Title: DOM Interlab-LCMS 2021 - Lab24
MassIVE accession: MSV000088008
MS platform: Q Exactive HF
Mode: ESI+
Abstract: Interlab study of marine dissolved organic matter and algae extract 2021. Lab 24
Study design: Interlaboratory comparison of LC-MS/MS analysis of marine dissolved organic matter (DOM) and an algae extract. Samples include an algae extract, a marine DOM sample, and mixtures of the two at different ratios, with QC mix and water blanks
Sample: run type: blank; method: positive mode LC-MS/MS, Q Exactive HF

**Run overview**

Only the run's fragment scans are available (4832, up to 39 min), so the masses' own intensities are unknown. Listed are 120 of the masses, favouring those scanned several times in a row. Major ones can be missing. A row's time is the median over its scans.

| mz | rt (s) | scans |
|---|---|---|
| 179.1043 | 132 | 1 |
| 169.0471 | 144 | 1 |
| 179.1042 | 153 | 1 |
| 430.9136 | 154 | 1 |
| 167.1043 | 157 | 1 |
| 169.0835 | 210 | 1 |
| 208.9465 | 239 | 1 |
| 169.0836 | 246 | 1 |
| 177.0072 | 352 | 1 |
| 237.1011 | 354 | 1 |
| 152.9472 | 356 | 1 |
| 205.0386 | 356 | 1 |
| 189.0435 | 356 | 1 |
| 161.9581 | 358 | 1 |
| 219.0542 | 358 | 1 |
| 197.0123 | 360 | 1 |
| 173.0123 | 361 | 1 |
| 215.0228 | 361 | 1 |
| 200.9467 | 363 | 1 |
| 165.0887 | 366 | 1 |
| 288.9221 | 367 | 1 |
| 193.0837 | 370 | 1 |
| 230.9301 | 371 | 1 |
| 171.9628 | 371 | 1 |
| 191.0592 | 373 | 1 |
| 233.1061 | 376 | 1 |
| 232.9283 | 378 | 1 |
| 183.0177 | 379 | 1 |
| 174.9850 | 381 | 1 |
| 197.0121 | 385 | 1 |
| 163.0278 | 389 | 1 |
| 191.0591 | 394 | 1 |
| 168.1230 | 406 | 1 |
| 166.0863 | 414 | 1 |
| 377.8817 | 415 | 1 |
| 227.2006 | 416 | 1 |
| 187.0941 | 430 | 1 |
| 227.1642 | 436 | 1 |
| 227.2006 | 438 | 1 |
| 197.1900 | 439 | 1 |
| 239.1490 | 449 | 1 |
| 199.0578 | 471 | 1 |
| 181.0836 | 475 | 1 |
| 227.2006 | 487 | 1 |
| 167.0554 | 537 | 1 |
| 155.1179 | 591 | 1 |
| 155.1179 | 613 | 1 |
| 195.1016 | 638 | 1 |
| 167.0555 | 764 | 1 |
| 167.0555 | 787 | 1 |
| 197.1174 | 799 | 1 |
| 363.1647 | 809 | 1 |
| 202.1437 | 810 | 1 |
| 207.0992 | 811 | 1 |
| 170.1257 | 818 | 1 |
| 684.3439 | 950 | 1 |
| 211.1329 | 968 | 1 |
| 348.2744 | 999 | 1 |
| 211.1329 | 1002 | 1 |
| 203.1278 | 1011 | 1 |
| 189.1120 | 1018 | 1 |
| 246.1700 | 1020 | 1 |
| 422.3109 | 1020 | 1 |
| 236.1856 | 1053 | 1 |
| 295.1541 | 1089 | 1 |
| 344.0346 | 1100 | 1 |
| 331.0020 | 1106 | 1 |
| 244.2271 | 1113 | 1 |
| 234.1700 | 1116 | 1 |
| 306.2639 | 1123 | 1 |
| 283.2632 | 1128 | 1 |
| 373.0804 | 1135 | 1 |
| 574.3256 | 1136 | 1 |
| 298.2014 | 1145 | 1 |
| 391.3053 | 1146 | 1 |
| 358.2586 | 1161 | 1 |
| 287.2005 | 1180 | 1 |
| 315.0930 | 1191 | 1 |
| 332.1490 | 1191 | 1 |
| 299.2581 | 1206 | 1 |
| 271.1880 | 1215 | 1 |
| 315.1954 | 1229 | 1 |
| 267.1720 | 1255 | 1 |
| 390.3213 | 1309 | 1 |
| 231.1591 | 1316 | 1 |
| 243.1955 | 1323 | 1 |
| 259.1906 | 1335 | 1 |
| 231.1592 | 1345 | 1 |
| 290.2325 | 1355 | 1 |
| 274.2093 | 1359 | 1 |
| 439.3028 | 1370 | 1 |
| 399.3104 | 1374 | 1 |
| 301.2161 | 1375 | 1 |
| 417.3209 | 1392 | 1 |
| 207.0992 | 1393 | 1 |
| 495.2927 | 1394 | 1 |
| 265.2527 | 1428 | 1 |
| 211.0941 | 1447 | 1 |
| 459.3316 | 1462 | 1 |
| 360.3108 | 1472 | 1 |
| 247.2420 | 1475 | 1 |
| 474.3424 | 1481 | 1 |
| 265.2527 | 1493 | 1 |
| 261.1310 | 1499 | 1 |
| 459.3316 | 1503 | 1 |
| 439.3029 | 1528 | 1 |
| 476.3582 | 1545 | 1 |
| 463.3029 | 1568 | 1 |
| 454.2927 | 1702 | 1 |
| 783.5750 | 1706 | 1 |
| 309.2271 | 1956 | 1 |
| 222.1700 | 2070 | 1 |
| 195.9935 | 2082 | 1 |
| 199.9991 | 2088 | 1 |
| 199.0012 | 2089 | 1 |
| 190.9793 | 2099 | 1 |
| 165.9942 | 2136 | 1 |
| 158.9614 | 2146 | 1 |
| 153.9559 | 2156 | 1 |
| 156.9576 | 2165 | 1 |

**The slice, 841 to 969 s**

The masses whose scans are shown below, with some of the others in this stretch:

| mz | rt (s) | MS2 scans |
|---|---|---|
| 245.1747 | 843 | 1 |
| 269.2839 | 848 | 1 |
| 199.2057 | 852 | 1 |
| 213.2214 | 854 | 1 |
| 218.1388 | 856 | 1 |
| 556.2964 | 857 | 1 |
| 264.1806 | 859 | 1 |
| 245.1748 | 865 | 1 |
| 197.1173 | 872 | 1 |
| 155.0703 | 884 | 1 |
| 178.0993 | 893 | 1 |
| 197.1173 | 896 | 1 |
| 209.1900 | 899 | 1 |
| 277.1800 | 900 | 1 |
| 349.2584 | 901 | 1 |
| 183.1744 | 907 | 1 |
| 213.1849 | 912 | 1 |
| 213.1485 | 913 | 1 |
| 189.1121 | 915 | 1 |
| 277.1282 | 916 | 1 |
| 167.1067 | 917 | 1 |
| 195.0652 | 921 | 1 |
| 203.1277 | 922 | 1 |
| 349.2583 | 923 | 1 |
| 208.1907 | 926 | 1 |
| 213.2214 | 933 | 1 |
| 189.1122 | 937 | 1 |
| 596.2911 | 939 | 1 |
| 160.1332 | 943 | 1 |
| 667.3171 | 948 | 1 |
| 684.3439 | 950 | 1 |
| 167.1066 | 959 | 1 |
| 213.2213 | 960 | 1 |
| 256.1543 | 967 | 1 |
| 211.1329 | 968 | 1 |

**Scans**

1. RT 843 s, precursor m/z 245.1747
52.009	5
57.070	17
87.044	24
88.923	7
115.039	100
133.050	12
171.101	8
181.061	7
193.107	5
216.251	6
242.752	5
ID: Likely formula C13H24O4 ([M+H]+, ion C13H25O4+).
Fragment ions: 171.101: C9H15O3+ loss of C4H10O | 133.050: C5H9O4+ | 115.039: C5H7O3+ | 87.044: C4H7O2+ | 57.070: C4H9+

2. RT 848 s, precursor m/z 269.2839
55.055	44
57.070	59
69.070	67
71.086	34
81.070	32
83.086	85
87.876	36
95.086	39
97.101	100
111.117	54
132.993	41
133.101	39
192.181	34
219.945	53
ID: A weak lead: FOH 18:1, C18H36O, [M+H]+.
Fragment ions: 111.117: C8H15+ | 97.101: C7H13+ | 95.086: C7H11+ | 83.086: C6H11+ | 81.070: C6H9+ | 71.086: C5H11+ | 69.070: C5H9+ | 57.070: C4H9+ | 55.055: C4H7+

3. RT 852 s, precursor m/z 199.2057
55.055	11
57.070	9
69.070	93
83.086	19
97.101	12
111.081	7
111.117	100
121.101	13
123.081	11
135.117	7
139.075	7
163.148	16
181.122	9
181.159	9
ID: Likely formula C13H26O ([M+H]+, ion C13H27O+).
Fragment ions: 111.117: C8H15+ loss of C5H12O | 97.101: C7H13+ | 83.086: C6H11+ | 69.070: C5H9+ | 57.070: C4H9+ | 55.055: C4H7+

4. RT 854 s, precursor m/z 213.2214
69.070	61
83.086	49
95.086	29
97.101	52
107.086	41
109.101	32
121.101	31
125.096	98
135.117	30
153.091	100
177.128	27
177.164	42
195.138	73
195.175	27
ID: Likely formula C14H28O ([M+H]+, ion C14H29O+).

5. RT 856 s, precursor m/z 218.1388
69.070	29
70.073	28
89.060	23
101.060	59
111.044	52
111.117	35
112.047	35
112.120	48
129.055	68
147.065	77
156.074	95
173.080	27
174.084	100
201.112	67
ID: The ion is C10H20NO4+.
Fragment ions: 201.112: C10H17O4+ loss of NH3 | 173.080: C8H13O4+ loss of C2H7N | 147.065: C6H11O4+ loss of C4H9N | 129.055: C6H9O3+ loss of C4H11NO | 111.117: C8H15+ | 111.044: C6H7O2+ | 101.060: C5H9O2+ | 89.060: C4H9O2+ | 69.070: C5H9+

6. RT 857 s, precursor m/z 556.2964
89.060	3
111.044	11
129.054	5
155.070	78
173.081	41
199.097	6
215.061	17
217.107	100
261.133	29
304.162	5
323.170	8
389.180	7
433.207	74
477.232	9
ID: Likely formula C24H42O13 ([M+NH4]+, ion C24H46NO13+).
Fragment ions: 323.170: C14H27O8+ | 261.133: C12H21O6+ | 217.107: C10H17O5+ | 199.097: C10H15O4+ | 173.081: C8H13O4+ | 155.070: C8H11O3+ | 129.054: C6H9O3+ | 111.044: C6H7O2+
Ranked candidates for C24H42O13 [M+NH4]+: O=C(CCCCC(=O)OCCOCCOC(=O)CCCCC(=O)OCCOCCO)OCCOCCO (in silico), p=0.18 | something else, p=0.82

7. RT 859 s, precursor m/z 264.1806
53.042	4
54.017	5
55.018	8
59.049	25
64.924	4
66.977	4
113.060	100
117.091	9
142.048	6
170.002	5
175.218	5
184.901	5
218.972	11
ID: Likely formula C12H22O5 ([M+NH4]+, ion C12H26NO5+). A better scan would help confirm this.
Fragment ions: 117.091: C6H13O2+ | 113.060: C6H9O2+ | 59.049: C3H7O+ | 55.018: C3H3O+

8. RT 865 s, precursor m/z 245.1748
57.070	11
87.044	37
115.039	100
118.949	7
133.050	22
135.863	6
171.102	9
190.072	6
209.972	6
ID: Likely formula C13H24O4 ([M+H]+, ion C13H25O4+). Likely class: Fatty Acyls.
Fragment ions: 171.102: C9H15O3+ loss of C4H10O | 133.050: C5H9O4+ | 115.039: C5H7O3+ | 87.044: C4H7O2+ | 57.070: C4H9+

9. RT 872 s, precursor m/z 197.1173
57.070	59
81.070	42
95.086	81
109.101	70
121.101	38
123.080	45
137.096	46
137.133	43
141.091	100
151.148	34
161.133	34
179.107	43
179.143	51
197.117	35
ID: Likely formula C11H16O3 ([M+H]+, ion C11H17O3+).
Fragment ions: 197.117: C11H17O3+ (precursor) | 179.107: C11H15O2+ loss of H2O | 141.091: C8H13O2+ loss of C3H4O | 137.096: C9H13O+ loss of C2H4O2 | 123.080: C8H11O+ loss of C3H6O2 | 121.101: C9H13+ loss of C2H4O3 | 109.101: C8H13+ loss of C3H4O3 | 95.086: C7H11+ | 81.070: C6H9+ | 57.070: C4H9+

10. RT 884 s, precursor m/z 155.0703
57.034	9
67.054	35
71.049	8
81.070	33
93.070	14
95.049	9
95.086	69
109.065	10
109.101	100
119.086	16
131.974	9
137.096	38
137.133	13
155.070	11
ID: Likely formula C8H10O3 ([M+H]+, ion C8H11O3+).

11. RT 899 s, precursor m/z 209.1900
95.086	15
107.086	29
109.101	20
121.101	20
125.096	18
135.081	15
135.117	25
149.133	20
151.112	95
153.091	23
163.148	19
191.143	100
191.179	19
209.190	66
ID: The ion is C14H25O+.
Fragment ions: 209.190: C14H25O+ (precursor) | 191.179: C14H23+ loss of H2O | 163.148: C12H19+ loss of C2H6O | 151.112: C10H15O+ loss of C4H10 | 149.133: C11H17+ loss of C3H8O | 135.117: C10H15+ loss of C4H10O | 125.096: C8H13O+ loss of C6H12 | 121.101: C9H13+ loss of C5H12O | 109.101: C8H13+ | 107.086: C8H11+ | 95.086: C7H11+

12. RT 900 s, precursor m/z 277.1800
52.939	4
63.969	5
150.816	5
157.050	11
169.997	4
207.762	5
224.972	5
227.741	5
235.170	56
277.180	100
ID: Tentative composition C17H25O3+.
Fragment ions: 277.180: C17H25O3+ (precursor) | 235.170: C15H23O2+ loss of C2H2O

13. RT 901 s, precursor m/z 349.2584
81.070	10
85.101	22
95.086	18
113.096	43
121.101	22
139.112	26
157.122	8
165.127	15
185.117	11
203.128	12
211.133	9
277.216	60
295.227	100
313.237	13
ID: Likely formula C18H36O6 ([M+H]+, ion C18H37O6+).
Fragment ions: 313.237: C18H33O4+ loss of 2 H2O | 295.227: C18H31O3+ loss of 3 H2O | 277.216: C18H29O2+ | 203.128: C10H19O4+ | 185.117: C10H17O3+ | 165.127: C11H17O+ | 157.122: C9H17O2+ | 139.112: C9H15O+ | 121.101: C9H13+ | 113.096: C7H13O+ | 95.086: C7H11+ | 85.101: C6H13+ | 81.070: C6H9+
Ranked candidates for C18H36O6 [M+H]+: 9,10,12,13-Tetrahydroxyoctadecanoic acid, CCCCCC(O)C(O)CC(O)C(O)CCCCCCCC(=O)O, p=0.34 | Tetrasclerol E, CCCC(O)C(O)CCC(O)C(O)CCCCCCCCC(=O)O, p=0.06 | something else, p=0.60

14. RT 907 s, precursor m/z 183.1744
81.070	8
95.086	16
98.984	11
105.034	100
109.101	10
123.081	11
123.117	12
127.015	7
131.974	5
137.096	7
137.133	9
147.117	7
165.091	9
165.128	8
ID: Likely formula C12H22O ([M+H]+, ion C12H23O+). Much of the strong signal is not assigned to this ion.

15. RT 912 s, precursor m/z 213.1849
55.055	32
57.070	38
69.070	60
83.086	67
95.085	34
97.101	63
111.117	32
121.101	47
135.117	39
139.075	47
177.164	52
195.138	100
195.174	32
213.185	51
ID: Likely formula C13H24O2 ([M+H]+, ion C13H25O2+).
Fragment ions: 213.185: C13H25O2+ (precursor) | 195.174: C13H23O+ loss of H2O | 177.164: C13H21+ loss of 2 H2O | 135.117: C10H15+ | 111.117: C8H15+ | 97.101: C7H13+ | 95.085: C7H11+ | 83.086: C6H11+ | 69.070: C5H9+ | 57.070: C4H9+ | 55.055: C4H7+

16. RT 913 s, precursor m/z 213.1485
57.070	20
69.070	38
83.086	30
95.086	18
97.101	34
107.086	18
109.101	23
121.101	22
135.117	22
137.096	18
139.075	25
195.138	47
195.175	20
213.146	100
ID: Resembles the [M+H-H2O]+ spectrum of 12-Hydroxy lauric acid (O=C(O)CCCCCCCCCCCO, m/z 199.1693); the precursor differs by +O -H2. 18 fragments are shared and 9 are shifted. That gives C12H21O3+. The link is tentative.
Fragment ions: 213.146: C12H21O3+ (precursor) | 195.138: C12H19O2+ loss of H2O | 139.075: C8H11O2+ loss of C4H10O | 137.096: C9H13O+ loss of C3H8O2 | 135.117: C10H15+ loss of C2H6O3 | 121.101: C9H13+ loss of C3H8O3 | 109.101: C8H13+ | 107.086: C8H11+ | 97.101: C7H13+ | 95.086: C7H11+ | 83.086: C6H11+ | 69.070: C5H9+ | 57.070: C4H9+

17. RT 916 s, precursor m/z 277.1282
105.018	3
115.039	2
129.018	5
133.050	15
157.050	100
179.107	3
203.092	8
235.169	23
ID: C12H20O7, seen as [M+H]+. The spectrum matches Triethyl citrate, CCOC(=O)CC(O)(CC(=O)OCC)C(=O)OCC (MSI level 2).
Fragment ions: 203.092: C9H15O5+ loss of C3H6O2 | 157.050: C7H9O4+ | 133.050: C5H9O4+ | 129.018: C5H5O4+ | 115.039: C5H7O3+ | 105.018: C3H5O4+

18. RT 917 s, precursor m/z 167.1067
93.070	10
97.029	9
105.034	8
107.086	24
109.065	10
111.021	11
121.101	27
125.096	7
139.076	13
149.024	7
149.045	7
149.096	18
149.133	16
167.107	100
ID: Likely formula C10H14O2 ([M+H]+, ion C10H15O2+).
Fragment ions: 167.107: C10H15O2+ (precursor) | 149.096: C10H13O+ loss of H2O | 139.076: C8H11O2+ loss of C2H4 | 125.096: C8H13O+ loss of C2H2O | 121.101: C9H13+ loss of CH2O2 | 109.065: C7H9O+ loss of C3H6O | 107.086: C8H11+ loss of C2H4O2 | 105.034: C7H5O+ | 97.029: C5H5O2+ loss of C5H10 | 93.070: C7H9+ loss of C3H6O2

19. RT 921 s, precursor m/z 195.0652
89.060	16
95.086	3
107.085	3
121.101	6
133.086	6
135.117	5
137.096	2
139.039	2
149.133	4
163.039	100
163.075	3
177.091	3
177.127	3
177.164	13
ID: Likely formula C10H10O4 ([M+H]+, ion C10H11O4+).
Fragment ions: 163.039: C9H7O3+ loss of CH4O

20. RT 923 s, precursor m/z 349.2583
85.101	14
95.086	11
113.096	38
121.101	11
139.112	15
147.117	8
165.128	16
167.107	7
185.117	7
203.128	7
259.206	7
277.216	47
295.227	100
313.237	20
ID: Likely formula C18H36O6 ([M+H]+, ion C18H37O6+).
Fragment ions: 313.237: C18H33O4+ loss of 2 H2O | 295.227: C18H31O3+ loss of 3 H2O | 277.216: C18H29O2+ | 259.206: C18H27O+ | 203.128: C10H19O4+ | 185.117: C10H17O3+ | 167.107: C10H15O2+ | 165.128: C11H17O+ | 147.117: C11H15+ | 139.112: C9H15O+ | 121.101: C9H13+ | 113.096: C7H13O+ | 95.086: C7H11+ | 85.101: C6H13+
Ranked candidates for C18H36O6 [M+H]+: 9,10,12,13-Tetrahydroxyoctadecanoic acid, CCCCCC(O)C(O)CC(O)C(O)CCCCCCCC(=O)O, p=0.34 | Tetrasclerol E, CCCC(O)C(O)CCC(O)C(O)CCCCCCCCC(=O)O, p=0.06 | something else, p=0.60

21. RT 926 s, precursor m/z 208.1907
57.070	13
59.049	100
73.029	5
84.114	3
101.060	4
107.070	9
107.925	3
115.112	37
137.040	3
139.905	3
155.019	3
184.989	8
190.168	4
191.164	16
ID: Likely formula C10H22O3 ([M+NH4]+, ion C10H26NO3+).
Fragment ions: 191.164: C10H23O3+ loss of NH3 | 115.112: C7H15O+ | 107.070: C4H11O3+ | 73.029: C3H5O2+ | 59.049: C3H7O+ | 57.070: C4H9+
Ranked candidates for C10H22O3 [M+NH4]+: 1-(1-butoxypropan-2-yloxy)propan-2-ol, CCCCOCC(C)OCC(C)O, p=0.12 | something else, p=0.88

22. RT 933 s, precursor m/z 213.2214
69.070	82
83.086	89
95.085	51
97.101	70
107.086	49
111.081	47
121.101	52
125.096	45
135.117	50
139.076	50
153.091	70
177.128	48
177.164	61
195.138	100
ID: Likely formula C14H28O ([M+H]+, ion C14H29O+).

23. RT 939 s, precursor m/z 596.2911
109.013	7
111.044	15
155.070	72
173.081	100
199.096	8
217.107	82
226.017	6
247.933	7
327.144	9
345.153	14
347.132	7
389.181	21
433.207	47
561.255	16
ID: Likely formula C26H42O14 ([M+NH4]+, ion C26H46NO14+).
Fragment ions: 561.255: C26H41O13+ loss of H2O + NH3 | 433.207: C20H33O10+ | 389.181: C18H29O9+ | 327.144: C16H23O7+ | 217.107: C10H17O5+ | 199.096: C10H15O4+ | 173.081: C8H13O4+ | 155.070: C8H11O3+ | 111.044: C6H7O2+ | 109.013: C2H5O5+
Ranked candidates for C26H42O14 [M+NH4]+: O=C(O)CCCCC(=O)OCCOCCOC(=O)CCCCC(=O)OCCOCCOC(=O)CCCCC(=O)O (in silico), p=0.19 | something else, p=0.81

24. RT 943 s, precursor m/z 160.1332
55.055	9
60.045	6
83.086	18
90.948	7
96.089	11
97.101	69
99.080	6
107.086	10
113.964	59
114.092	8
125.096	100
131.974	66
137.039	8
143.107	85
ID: The ion is C8H18NO2+.
Fragment ions: 143.107: C8H15O2+ loss of NH3 | 125.096: C8H13O+ loss of H2O + NH3 | 107.086: C8H11+ loss of 2 H2O + NH3 | 99.080: C6H11O+ loss of C2H7NO | 97.101: C7H13+ loss of CH5NO2 | 83.086: C6H11+ loss of C2H7NO2 | 55.055: C4H7+

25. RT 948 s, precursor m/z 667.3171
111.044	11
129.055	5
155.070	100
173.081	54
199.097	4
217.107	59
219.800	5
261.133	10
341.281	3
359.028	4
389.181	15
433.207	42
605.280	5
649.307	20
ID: Likely formula C30H50O16 ([M+H]+, ion C30H51O16+).
Fragment ions: 649.307: C30H49O15+ loss of H2O | 605.280: C28H45O14+ loss of C2H6O2 | 433.207: C20H33O10+ | 389.181: C18H29O9+ | 261.133: C12H21O6+ | 217.107: C10H17O5+ | 173.081: C8H13O4+ | 155.070: C8H11O3+ | 129.055: C6H9O3+ | 111.044: C6H7O2+

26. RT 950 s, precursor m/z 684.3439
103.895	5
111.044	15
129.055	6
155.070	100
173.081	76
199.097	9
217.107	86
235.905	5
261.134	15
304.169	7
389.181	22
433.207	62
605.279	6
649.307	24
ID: Appears at about the same time as scan 25, and together they fit one molecule, C30H50O16, as [M+H]+ there and [M+NH4]+ here. So this ion is probably C30H54NO16+.
Fragment ions: 649.307: C30H49O15+ loss of H2O + NH3 | 605.279: C28H45O14+ | 433.207: C20H33O10+ | 389.181: C18H29O9+ | 261.134: C12H21O6+ | 217.107: C10H17O5+ | 199.097: C10H15O4+ | 173.081: C8H13O4+ | 155.070: C8H11O3+ | 129.055: C6H9O3+ | 111.044: C6H7O2+

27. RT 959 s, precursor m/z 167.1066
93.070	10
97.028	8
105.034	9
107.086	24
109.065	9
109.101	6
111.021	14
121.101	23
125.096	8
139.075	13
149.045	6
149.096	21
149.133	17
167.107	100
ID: Likely formula C10H14O2 ([M+H]+, ion C10H15O2+).
Fragment ions: 167.107: C10H15O2+ (precursor) | 149.096: C10H13O+ loss of H2O | 139.075: C8H11O2+ loss of C2H4 | 125.096: C8H13O+ loss of C2H2O | 121.101: C9H13+ loss of CH2O2 | 109.101: C8H13+ loss of C2H2O2 | 109.065: C7H9O+ loss of C3H6O | 107.086: C8H11+ loss of C2H4O2 | 105.034: C7H5O+ | 97.028: C5H5O2+ loss of C5H10 | 93.070: C7H9+ loss of C3H6O2

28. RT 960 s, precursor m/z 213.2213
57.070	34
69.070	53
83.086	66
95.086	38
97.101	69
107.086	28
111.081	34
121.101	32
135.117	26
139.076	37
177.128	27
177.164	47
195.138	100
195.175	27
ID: Likely formula C14H28O ([M+H]+, ion C14H29O+).

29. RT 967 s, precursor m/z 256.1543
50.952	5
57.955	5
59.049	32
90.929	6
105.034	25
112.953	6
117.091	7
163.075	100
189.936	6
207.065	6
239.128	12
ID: Likely formula C13H18O4 ([M+NH4]+, ion C13H22NO4+).
Fragment ions: 239.128: C13H19O4+ loss of NH3 | 163.075: C10H11O2+ | 117.091: C6H13O2+ | 105.034: C7H5O+ | 59.049: C3H7O+
Ranked candidates for C13H18O4 [M+NH4]+: 1-(2-hydroxypropoxy)propan-2-yl benzoate, CC(O)COCC(C)OC(=O)c1ccccc1, p=0.13 | 1-(1-hydroxypropan-2-yloxy)propan-2-yl benzoate, CC(CO)OCC(C)OC(=O)c1ccccc1, p=0.10 | 2-(2-hydroxypropoxy)propyl benzoate, CC(O)COC(C)COC(=O)c1ccccc1, p=0.04 | 2-(1-hydroxypropan-2-yloxy)propyl benzoate, CC(CO)OC(C)COC(=O)c1ccccc1, p=0.03 | something else, p=0.70

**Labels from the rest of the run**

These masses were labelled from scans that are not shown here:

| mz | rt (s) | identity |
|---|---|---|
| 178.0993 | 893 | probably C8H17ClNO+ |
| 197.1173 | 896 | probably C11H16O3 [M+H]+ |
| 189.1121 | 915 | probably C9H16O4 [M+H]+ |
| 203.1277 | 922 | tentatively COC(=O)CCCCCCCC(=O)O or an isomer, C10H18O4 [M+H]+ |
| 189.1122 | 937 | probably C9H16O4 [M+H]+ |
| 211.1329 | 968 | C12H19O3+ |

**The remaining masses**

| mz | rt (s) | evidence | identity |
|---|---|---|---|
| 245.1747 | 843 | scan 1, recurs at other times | probably C13H24O4 [M+H]+ (perhaps background, or a peak's tail) |
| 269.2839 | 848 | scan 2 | tentatively FOH 18:1, C18H36O [M+H]+ |
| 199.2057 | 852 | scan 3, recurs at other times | probably C13H26O [M+H]+ (perhaps background, or a peak's tail) |
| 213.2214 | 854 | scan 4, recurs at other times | probably C14H28O [M+H]+ (perhaps background, or a peak's tail) |
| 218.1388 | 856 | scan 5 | C10H20NO4+ |
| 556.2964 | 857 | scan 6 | probably C24H42O13 [M+NH4]+ |
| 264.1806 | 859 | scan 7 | probably C12H22O5 [M+NH4]+ |
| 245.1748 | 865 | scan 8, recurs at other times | probably C13H24O4 [M+H]+ (perhaps background, or a peak's tail) |
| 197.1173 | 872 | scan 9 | probably C11H16O3 [M+H]+ |
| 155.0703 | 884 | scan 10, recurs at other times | probably C8H10O3 [M+H]+ (perhaps background, or a peak's tail) |
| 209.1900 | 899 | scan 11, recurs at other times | C14H25O+ (perhaps background, or a peak's tail) |
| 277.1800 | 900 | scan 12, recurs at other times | tentatively C17H25O3+ (perhaps background, or a peak's tail) |
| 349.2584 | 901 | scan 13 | probably C18H36O6 [M+H]+ |
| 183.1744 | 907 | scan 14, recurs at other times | probably C12H22O [M+H]+ (the spectrum may be mixed) (perhaps background, or a peak's tail) |
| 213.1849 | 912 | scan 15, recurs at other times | probably C13H24O2 [M+H]+ (perhaps background, or a peak's tail) |
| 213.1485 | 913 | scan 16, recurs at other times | C12H21O3+ (perhaps background, or a peak's tail) |
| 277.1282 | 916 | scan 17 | putatively Triethyl citrate, C12H20O7 [M+H]+, usually a lab contaminant |
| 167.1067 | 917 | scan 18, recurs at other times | probably C10H14O2 [M+H]+ (perhaps background, or a peak's tail) |
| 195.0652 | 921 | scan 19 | probably C10H10O4 [M+H]+ |
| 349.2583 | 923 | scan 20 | probably C18H36O6 [M+H]+ |
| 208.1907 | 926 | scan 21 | probably C10H22O3 [M+NH4]+ |
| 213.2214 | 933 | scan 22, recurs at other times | probably C14H28O [M+H]+ (perhaps background, or a peak's tail) |
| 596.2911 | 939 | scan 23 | probably C26H42O14 [M+NH4]+ |
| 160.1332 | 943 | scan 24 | C8H18NO2+ |
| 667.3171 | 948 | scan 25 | probably C30H50O16 [M+H]+ |
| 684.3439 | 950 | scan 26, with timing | probably [M+NH4]+ of the molecule that gives 667.3171 (C30H50O16) |
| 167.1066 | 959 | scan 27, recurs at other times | probably C10H14O2 [M+H]+ (perhaps background, or a peak's tail) |
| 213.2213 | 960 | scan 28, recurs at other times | probably C14H28O [M+H]+ (perhaps background, or a peak's tail) |
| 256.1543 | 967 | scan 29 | probably C13H18O4 [M+NH4]+ |

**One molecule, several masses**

- At 948 s, 2 masses probably come from one molecule, C30H50O16: 667.3171 [M+H]+ and 684.3439 [M+NH4]+.